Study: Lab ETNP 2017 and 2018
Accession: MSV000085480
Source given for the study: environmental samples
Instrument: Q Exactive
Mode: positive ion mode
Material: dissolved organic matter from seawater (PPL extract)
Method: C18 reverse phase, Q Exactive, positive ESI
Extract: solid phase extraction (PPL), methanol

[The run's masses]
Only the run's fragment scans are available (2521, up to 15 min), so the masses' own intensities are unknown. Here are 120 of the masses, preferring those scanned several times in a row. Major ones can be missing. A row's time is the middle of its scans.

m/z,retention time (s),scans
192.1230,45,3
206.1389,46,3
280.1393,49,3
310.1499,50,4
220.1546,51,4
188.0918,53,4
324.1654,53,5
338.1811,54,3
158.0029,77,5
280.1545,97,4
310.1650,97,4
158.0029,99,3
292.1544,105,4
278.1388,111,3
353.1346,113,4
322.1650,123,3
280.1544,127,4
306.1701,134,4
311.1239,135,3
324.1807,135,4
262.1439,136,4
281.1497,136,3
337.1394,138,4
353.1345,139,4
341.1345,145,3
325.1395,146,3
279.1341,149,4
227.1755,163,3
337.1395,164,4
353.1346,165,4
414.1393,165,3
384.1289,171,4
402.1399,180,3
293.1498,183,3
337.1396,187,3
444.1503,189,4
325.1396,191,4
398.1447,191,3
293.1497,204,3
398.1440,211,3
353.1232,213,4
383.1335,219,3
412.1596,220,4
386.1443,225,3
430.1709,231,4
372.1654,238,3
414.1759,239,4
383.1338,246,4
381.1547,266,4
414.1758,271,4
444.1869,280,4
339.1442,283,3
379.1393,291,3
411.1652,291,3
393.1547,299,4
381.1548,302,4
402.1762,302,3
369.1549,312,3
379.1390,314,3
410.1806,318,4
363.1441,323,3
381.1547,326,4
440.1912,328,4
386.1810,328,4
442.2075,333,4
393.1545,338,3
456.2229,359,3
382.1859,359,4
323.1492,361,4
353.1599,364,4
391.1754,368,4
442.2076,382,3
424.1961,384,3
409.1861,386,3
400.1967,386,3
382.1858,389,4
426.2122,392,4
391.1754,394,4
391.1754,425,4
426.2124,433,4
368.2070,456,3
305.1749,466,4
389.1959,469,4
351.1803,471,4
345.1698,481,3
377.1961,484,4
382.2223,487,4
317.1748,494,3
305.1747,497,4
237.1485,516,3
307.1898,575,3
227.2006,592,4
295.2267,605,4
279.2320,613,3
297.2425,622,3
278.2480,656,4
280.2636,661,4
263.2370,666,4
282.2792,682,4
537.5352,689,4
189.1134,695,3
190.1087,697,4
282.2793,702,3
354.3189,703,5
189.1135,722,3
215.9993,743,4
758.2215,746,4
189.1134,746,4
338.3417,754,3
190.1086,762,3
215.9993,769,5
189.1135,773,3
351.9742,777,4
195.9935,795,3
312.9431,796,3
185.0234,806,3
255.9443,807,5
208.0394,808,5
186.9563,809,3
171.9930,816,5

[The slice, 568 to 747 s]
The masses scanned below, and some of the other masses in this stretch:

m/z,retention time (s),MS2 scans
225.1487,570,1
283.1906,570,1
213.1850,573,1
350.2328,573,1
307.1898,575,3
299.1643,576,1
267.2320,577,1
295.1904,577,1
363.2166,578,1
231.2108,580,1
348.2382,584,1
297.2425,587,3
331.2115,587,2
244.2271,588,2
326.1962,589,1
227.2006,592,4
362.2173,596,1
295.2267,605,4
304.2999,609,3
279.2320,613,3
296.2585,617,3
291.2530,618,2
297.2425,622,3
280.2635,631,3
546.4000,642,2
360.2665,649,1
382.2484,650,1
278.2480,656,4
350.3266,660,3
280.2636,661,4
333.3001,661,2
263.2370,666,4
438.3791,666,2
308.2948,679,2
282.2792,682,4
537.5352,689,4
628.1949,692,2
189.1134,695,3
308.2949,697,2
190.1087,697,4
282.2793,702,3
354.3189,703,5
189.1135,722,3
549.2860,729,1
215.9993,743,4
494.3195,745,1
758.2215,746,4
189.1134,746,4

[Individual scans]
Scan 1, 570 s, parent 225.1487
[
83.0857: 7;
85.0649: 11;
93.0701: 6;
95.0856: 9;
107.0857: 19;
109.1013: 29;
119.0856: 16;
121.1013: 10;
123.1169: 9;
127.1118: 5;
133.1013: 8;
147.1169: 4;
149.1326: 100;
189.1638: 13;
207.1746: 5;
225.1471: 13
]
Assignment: Ion formula C13H21O3+; adduct and structure open. Confidence 1.00.
Fragment ions:
  m/z 83.0857 C6H11+
  m/z 85.0649 C5H9O+
  m/z 93.0701 C7H9+
  m/z 95.0856 C7H11+
  m/z 107.0857 C8H11+
  m/z 109.1013 C8H13+
  m/z 119.0856 C9H11+
  m/z 121.1013 C9H13+
  m/z 123.1169 C9H15+
  m/z 127.1118 C8H15O+ (loss of C5H6O2)
  m/z 133.1013 C10H13+ (loss of C3H8O3)
  m/z 147.1169 C11H15+ (loss of C2H6O3)
  m/z 149.1326 C11H17+ (loss of C2H4O3)
  m/z 225.1471 precursor

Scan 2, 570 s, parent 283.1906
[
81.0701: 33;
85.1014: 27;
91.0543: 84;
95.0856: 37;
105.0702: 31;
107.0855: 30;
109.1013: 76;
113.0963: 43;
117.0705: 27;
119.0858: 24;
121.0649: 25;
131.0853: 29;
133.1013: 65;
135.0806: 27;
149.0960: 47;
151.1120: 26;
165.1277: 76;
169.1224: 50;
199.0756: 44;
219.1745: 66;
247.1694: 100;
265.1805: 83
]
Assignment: Likely formula C16H26O4 ([M+H]+, ion C16H27O4+). Confidence 0.82.
Fragment ions:
  m/z 81.0701 C6H9+
  m/z 85.1014 C6H13+
  m/z 91.0543 C7H7+
  m/z 95.0856 C7H11+
  m/z 105.0702 C8H9+
  m/z 107.0855 C8H11+
  m/z 109.1013 C8H13+
  m/z 113.0963 C7H13O+
  m/z 117.0705 C9H9+
  m/z 119.0858 C9H11+
  m/z 121.0649 C8H9O+
  m/z 131.0853 C10H11+
  m/z 133.1013 C10H13+
  m/z 135.0806 C9H11O+
  m/z 149.0960 C10H13O+
  m/z 151.1120 C10H15O+
  m/z 165.1277 C11H17O+
  m/z 169.1224 C10H17O2+
  m/z 219.1745 C15H23O+ (loss of CH2O2 + H2O)
  m/z 247.1694 C16H23O2+ (loss of 2 H2O)
  m/z 265.1805 C16H25O3+ (loss of H2O)

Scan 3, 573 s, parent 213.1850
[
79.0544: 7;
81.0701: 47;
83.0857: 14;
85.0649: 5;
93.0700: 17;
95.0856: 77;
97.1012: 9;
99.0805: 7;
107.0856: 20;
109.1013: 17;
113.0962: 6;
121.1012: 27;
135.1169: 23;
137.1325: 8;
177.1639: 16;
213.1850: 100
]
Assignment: Likely formula C13H24O2 ([M+H]+, ion C13H25O2+). Confidence 0.90.
Fragment ions:
  m/z 79.0544 C6H7+
  m/z 81.0701 C6H9+
  m/z 83.0857 C6H11+
  m/z 85.0649 C5H9O+
  m/z 93.0700 C7H9+
  m/z 95.0856 C7H11+
  m/z 97.1012 C7H13+
  m/z 99.0805 C6H11O+
  m/z 107.0856 C8H11+
  m/z 109.1013 C8H13+
  m/z 113.0962 C7H13O+
  m/z 135.1169 C10H15+
  m/z 137.1325 C10H17+ (loss of C3H8O2)
  m/z 177.1639 C13H21+ (loss of 2 H2O)
  m/z 213.1850 precursor

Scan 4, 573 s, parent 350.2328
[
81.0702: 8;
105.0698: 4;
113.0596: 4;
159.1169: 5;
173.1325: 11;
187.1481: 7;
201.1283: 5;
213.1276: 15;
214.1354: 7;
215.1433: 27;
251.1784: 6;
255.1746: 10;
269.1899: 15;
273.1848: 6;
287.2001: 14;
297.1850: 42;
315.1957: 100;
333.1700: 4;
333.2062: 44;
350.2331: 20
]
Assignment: Likely formula C20H28O4 ([M+NH4]+, ion C20H32NO4+). Confidence 0.99.
Fragment ions:
  m/z 81.0702 C6H9+
  m/z 105.0698 C8H9+
  m/z 113.0596 C6H9O2+
  m/z 159.1169 C12H15+
  m/z 173.1325 C13H17+
  m/z 187.1481 C14H19+
  m/z 201.1283 C14H17O+
  m/z 215.1433 C15H19O+
  m/z 255.1746 C18H23O+
  m/z 269.1899 C19H25O+
  m/z 273.1848 C18H25O2+ (loss of C2H7NO2)
  m/z 287.2001 C19H27O2+ (loss of CH5NO2)
  m/z 297.1850 C20H25O2+ (loss of 2 H2O + NH3)
  m/z 315.1957 C20H27O3+ (loss of H2O + NH3)
  m/z 333.2062 C20H29O4+ (loss of NH3)
  m/z 350.2331 precursor

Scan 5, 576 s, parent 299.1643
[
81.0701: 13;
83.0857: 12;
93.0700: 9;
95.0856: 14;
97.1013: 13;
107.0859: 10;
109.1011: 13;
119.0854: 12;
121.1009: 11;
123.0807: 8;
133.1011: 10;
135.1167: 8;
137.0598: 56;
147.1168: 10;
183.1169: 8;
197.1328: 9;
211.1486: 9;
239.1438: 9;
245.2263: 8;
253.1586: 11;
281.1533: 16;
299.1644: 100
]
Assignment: Ion formula C19H23O3+; adduct and structure open. Confidence 1.00.
Fragment ions:
  m/z 81.0701 C6H9+
  m/z 83.0857 C6H11+
  m/z 93.0700 C7H9+
  m/z 95.0856 C7H11+
  m/z 97.1013 C7H13+
  m/z 107.0859 C8H11+
  m/z 109.1011 C8H13+
  m/z 119.0854 C9H11+
  m/z 121.1009 C9H13+
  m/z 123.0807 C8H11O+
  m/z 133.1011 C10H13+
  m/z 135.1167 C10H15+
  m/z 137.0598 C8H9O2+
  m/z 147.1168 C11H15+
  m/z 183.1169 C14H15+
  m/z 197.1328 C15H17+
  m/z 211.1486 C16H19+ (loss of C3H4O3)
  m/z 239.1438 C17H19O+ (loss of C2H4O2)
  m/z 253.1586 C18H21O+ (loss of CH2O2)
  m/z 281.1533 C19H21O2+ (loss of H2O)
  m/z 299.1644 precursor

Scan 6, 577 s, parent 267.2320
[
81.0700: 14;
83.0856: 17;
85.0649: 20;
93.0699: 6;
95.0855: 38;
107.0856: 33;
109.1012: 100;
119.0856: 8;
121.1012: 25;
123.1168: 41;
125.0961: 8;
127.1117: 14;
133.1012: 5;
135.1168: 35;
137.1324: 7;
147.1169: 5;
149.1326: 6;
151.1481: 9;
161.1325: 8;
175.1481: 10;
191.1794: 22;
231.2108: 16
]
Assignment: Likely formula C17H30O2 ([M+H]+, ion C17H31O2+). Confidence 0.80.
Fragment ions:
  m/z 81.0700 C6H9+
  m/z 83.0856 C6H11+
  m/z 85.0649 C5H9O+
  m/z 93.0699 C7H9+
  m/z 95.0855 C7H11+
  m/z 107.0856 C8H11+
  m/z 109.1012 C8H13+
  m/z 119.0856 C9H11+
  m/z 121.1012 C9H13+
  m/z 123.1168 C9H15+
  m/z 125.0961 C8H13O+
  m/z 127.1117 C8H15O+
  m/z 133.1012 C10H13+
  m/z 135.1168 C10H15+
  m/z 137.1324 C10H17+
  m/z 149.1326 C11H17+
  m/z 151.1481 C11H19+
  m/z 191.1794 C14H23+ (loss of C3H8O2)
  m/z 231.2108 C17H27+ (loss of 2 H2O)

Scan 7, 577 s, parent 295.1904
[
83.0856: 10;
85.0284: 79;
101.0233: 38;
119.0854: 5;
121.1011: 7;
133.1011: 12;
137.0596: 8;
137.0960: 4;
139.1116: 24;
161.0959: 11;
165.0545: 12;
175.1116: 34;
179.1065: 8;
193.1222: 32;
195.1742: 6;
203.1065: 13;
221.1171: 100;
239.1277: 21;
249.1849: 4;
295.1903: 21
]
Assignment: Likely formula C17H26O4 ([M+H]+, ion C17H27O4+). Confidence 0.87.
Fragment ions:
  m/z 83.0856 C6H11+
  m/z 85.0284 C4H5O2+
  m/z 101.0233 C4H5O3+
  m/z 119.0854 C9H11+
  m/z 121.1011 C9H13+
  m/z 133.1011 C10H13+
  m/z 137.0596 C8H9O2+
  m/z 137.0960 C9H13O+
  m/z 139.1116 C9H15O+
  m/z 161.0959 C11H13O+
  m/z 165.0545 C9H9O3+
  m/z 175.1116 C12H15O+
  m/z 179.1065 C11H15O2+
  m/z 193.1222 C12H17O2+
  m/z 195.1742 C13H23O+
  m/z 221.1171 C13H17O3+ (loss of C4H10O)
  m/z 239.1277 C13H19O4+ (loss of C4H8)
  m/z 249.1849 C16H25O2+ (loss of CH2O2)
  m/z 295.1903 precursor

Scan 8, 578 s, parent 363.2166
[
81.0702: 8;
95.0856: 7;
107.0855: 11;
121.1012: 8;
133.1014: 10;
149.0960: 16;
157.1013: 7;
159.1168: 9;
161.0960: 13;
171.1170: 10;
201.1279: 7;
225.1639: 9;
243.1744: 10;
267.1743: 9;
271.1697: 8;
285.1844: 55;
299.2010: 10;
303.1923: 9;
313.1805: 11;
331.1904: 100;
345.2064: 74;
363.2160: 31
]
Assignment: Ion formula C21H31O5+; adduct and structure open. Confidence 1.00.
Fragment ions:
  m/z 81.0702 C6H9+
  m/z 95.0856 C7H11+
  m/z 107.0855 C8H11+
  m/z 121.1012 C9H13+
  m/z 133.1014 C10H13+
  m/z 149.0960 C10H13O+
  m/z 157.1013 C12H13+
  m/z 159.1168 C12H15+
  m/z 161.0960 C11H13O+
  m/z 171.1170 C13H15+
  m/z 201.1279 C14H17O+
  m/z 225.1639 C17H21+
  m/z 243.1744 C17H23O+
  m/z 267.1743 C19H23O+
  m/z 271.1697 C18H23O2+ (loss of C3H8O3)
  m/z 285.1844 C19H25O2+ (loss of C2H6O3)
  m/z 299.2010 C20H27O2+ (loss of CH2O2 + H2O)
  m/z 313.1805 C20H25O3+
  m/z 331.1904 C20H27O4+ (loss of CH4O)
  m/z 345.2064 C21H29O4+ (loss of H2O)
  m/z 363.2160 precursor

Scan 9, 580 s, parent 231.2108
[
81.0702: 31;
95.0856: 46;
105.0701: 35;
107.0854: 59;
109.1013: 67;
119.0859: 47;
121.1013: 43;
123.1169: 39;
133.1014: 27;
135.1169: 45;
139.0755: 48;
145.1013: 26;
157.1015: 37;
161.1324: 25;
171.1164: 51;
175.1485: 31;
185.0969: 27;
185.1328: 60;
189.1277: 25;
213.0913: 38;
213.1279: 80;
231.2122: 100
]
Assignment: Elutes with scan 6, and together they fit one molecule, C17H30O2, as [M+H]+ there and [M+H-2H2O]+ here. So this ion is probably C17H27+.

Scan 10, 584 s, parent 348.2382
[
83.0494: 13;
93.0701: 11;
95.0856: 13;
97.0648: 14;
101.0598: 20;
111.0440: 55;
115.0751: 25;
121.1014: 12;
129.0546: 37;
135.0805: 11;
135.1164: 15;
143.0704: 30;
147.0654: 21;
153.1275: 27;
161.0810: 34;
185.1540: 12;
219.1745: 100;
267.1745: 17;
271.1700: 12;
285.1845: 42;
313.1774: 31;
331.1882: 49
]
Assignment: Likely formula C17H30O6 ([M+NH4]+, ion C17H34NO6+). Confidence 0.86.
Fragment ions:
  m/z 83.0494 C5H7O+
  m/z 93.0701 C7H9+
  m/z 95.0856 C7H11+
  m/z 97.0648 C6H9O+
  m/z 101.0598 C5H9O2+
  m/z 111.0440 C6H7O2+
  m/z 115.0751 C6H11O2+
  m/z 121.1014 C9H13+
  m/z 129.0546 C6H9O3+
  m/z 135.0805 C9H11O+
  m/z 135.1164 C10H15+
  m/z 143.0704 C7H11O3+
  m/z 147.0654 C6H11O4+
  m/z 153.1275 C10H17O+
  m/z 161.0810 C7H13O4+
  m/z 185.1540 C11H21O2+
  m/z 219.1745 C15H23O+

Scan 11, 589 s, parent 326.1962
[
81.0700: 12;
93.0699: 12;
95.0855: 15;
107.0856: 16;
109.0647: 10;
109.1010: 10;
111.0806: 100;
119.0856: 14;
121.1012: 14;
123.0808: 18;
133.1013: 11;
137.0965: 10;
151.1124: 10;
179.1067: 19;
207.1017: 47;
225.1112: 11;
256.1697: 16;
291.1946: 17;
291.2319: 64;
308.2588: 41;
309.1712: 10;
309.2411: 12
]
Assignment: Likely formula C17H24O5 ([M+NH4]+, ion C17H28NO5+). Confidence 0.73.
Fragment ions:
  m/z 81.0700 C6H9+
  m/z 93.0699 C7H9+
  m/z 95.0855 C7H11+
  m/z 107.0856 C8H11+
  m/z 109.0647 C7H9O+
  m/z 109.1010 C8H13+
  m/z 111.0806 C7H11O+
  m/z 119.0856 C9H11+
  m/z 121.1012 C9H13+
  m/z 123.0808 C8H11O+
  m/z 133.1013 C10H13+
  m/z 137.0965 C9H13O+
  m/z 151.1124 C10H15O+
  m/z 179.1067 C11H15O2+
  m/z 207.1017 C12H15O3+

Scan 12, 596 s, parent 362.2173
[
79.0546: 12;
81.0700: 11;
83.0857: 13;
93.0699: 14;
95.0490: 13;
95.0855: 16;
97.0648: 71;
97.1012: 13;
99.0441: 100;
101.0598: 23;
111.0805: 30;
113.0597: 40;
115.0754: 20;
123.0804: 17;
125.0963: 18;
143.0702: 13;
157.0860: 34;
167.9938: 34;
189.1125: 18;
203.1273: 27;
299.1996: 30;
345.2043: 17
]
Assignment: Tentative composition C17H32NO7+. Confidence 0.84.
Ranked candidates for C17H28O7 [M+NH4]+:
  14% Monic acid A, CC(=CC(=O)O)CC1OCC(CC2OC2C(C)C(C)O)C(O)C1O
  11% CC(=CC(=O)O)C(O)C1OCC(CC=CC(C)C(C)O)C(O)C1O
  75% none of these
Fragment ions:
  m/z 79.0546 C6H7+
  m/z 81.0700 C6H9+
  m/z 83.0857 C6H11+
  m/z 93.0699 C7H9+
  m/z 95.0490 C6H7O+
  m/z 95.0855 C7H11+
  m/z 97.0648 C6H9O+
  m/z 97.1012 C7H13+
  m/z 99.0441 C5H7O2+
  m/z 101.0598 C5H9O2+
  m/z 111.0805 C7H11O+
  m/z 113.0597 C6H9O2+
  m/z 115.0754 C6H11O2+
  m/z 123.0804 C8H11O+
  m/z 125.0963 C8H13O+
  m/z 143.0702 C7H11O3+
  m/z 157.0860 C8H13O3+
  m/z 189.1125 C9H17O4+
  m/z 203.1273 C10H19O4+

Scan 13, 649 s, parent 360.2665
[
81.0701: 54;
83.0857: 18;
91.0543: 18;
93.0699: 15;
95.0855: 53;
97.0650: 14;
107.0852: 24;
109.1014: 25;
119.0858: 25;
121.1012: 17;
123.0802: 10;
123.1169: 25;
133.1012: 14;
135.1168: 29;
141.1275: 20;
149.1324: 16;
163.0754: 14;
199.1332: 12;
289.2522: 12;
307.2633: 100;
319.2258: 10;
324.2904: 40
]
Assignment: Neutral losses: HCl to 324.2904. Fragments with one fitting formula: 149.1324 C11H17+, 141.1275 C9H17O+, 135.1168 C10H15+, 133.1012 C10H13+, 123.1169 C9H15+, 123.0802 C8H11O+, 121.1012 C9H13+, 119.0858 C9H11+, 109.1014 C8H13+, 107.0852 C8H11+, 97.0650 C6H9O+, 95.0855 C7H11+, 93.0699 C7H9+, 91.0543 C7H7+, 83.0857 C6H11+, 81.0701 C6H9+. Commonly read as 91.0543 (benzyl or tropylium), though other structures fit.

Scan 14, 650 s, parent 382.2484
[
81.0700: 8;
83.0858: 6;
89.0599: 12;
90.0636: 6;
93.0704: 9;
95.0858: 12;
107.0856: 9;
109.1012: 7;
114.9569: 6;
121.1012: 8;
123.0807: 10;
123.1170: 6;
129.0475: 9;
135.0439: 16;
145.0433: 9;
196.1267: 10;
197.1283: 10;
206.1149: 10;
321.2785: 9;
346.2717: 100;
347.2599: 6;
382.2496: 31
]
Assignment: Neutral losses: HCl to 346.2717. Fragments with one fitting formula: 123.1170 C9H15+, 123.0807 C8H11O+, 121.1012 C9H13+, 109.1012 C8H13+, 107.0856 C8H11+, 95.0858 C7H11+, 93.0704 C7H9+, 89.0599 C4H9O2+, 83.0858 C6H11+, 81.0700 C6H9+.

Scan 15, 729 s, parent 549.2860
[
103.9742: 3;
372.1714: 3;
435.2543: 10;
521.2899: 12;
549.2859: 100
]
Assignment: Tentative composition C34H37N4O3+. Confidence 0.51.
Fragment ions:
  m/z 372.1714 C23H22N3O2+
  m/z 435.2543 C29H31N4+
  m/z 521.2899 C33H37N4O2+ (loss of CO)
  m/z 549.2859 precursor

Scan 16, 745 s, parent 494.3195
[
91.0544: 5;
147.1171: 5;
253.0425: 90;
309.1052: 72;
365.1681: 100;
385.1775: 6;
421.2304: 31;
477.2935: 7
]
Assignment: Candidate ion formulas, none certain: C30H44N3OS+ 0.28; C24H45N3NaO6+ 0.09.

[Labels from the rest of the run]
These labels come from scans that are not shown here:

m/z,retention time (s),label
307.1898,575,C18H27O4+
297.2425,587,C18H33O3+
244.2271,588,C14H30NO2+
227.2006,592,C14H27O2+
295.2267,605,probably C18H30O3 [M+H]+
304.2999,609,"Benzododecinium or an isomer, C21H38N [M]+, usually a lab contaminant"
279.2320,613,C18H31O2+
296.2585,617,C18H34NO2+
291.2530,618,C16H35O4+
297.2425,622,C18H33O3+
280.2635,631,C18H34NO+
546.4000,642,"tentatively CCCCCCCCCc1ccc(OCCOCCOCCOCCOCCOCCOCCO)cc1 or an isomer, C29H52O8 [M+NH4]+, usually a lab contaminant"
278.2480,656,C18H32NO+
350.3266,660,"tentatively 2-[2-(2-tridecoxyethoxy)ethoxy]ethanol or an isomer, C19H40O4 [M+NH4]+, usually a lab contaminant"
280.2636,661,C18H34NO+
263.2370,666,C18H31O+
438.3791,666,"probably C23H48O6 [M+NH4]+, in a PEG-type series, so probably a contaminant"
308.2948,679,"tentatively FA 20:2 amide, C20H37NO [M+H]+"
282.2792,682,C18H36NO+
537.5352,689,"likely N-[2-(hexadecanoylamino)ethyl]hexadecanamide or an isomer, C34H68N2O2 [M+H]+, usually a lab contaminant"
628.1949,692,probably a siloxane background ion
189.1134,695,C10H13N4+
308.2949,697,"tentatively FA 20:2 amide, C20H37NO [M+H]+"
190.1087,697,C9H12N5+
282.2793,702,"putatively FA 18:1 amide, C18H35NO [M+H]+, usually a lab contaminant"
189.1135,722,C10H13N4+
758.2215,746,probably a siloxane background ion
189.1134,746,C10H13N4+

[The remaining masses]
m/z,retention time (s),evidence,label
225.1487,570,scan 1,C13H21O3+
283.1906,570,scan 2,probably C16H26O4 [M+H]+
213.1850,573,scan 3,probably C13H24O2 [M+H]+
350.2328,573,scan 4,probably C20H28O4 [M+NH4]+
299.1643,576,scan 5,C19H23O3+
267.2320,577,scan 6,probably C17H30O2 [M+H]+
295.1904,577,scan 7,probably C17H26O4 [M+H]+
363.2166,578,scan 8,C21H31O5+
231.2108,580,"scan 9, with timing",probably [M+H-2H2O]+ of the molecule that gives 267.2320 (C17H30O2)
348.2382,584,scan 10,probably C17H30O6 [M+NH4]+
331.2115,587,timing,probably [M+H]+ of the molecule that gives 348.2382 (C17H30O6)
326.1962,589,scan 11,probably C17H24O5 [M+NH4]+
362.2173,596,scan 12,tentatively C17H32NO7+
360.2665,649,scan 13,unlabelled
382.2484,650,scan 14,unlabelled
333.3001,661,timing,"probably [M+H]+ of the molecule that gives 350.3266 (tentatively 2-[2-(2-tridecoxyethoxy)ethoxy]ethanol or an isomer), usually a lab contaminant"
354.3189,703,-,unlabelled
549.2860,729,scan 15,tentatively C34H37N4O3+
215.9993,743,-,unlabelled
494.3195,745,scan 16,unlabelled

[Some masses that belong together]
- At 577 s, 2 masses probably come from one molecule, C17H30O2: 267.2320 [M+H]+ and 231.2108 [M+H-2H2O]+.
- At 584 s, 2 masses probably come from one molecule, C17H30O6: 348.2382 [M+NH4]+ and 331.2115 [M+H]+.
- At 660 s, 2 masses probably come from one molecule, tentatively 2-[2-(2-tridecoxyethoxy)ethoxy]ethanol or an isomer (C19H40O4), usually a lab contaminant: 350.3266 [M+NH4]+ and 333.3001 [M+H]+.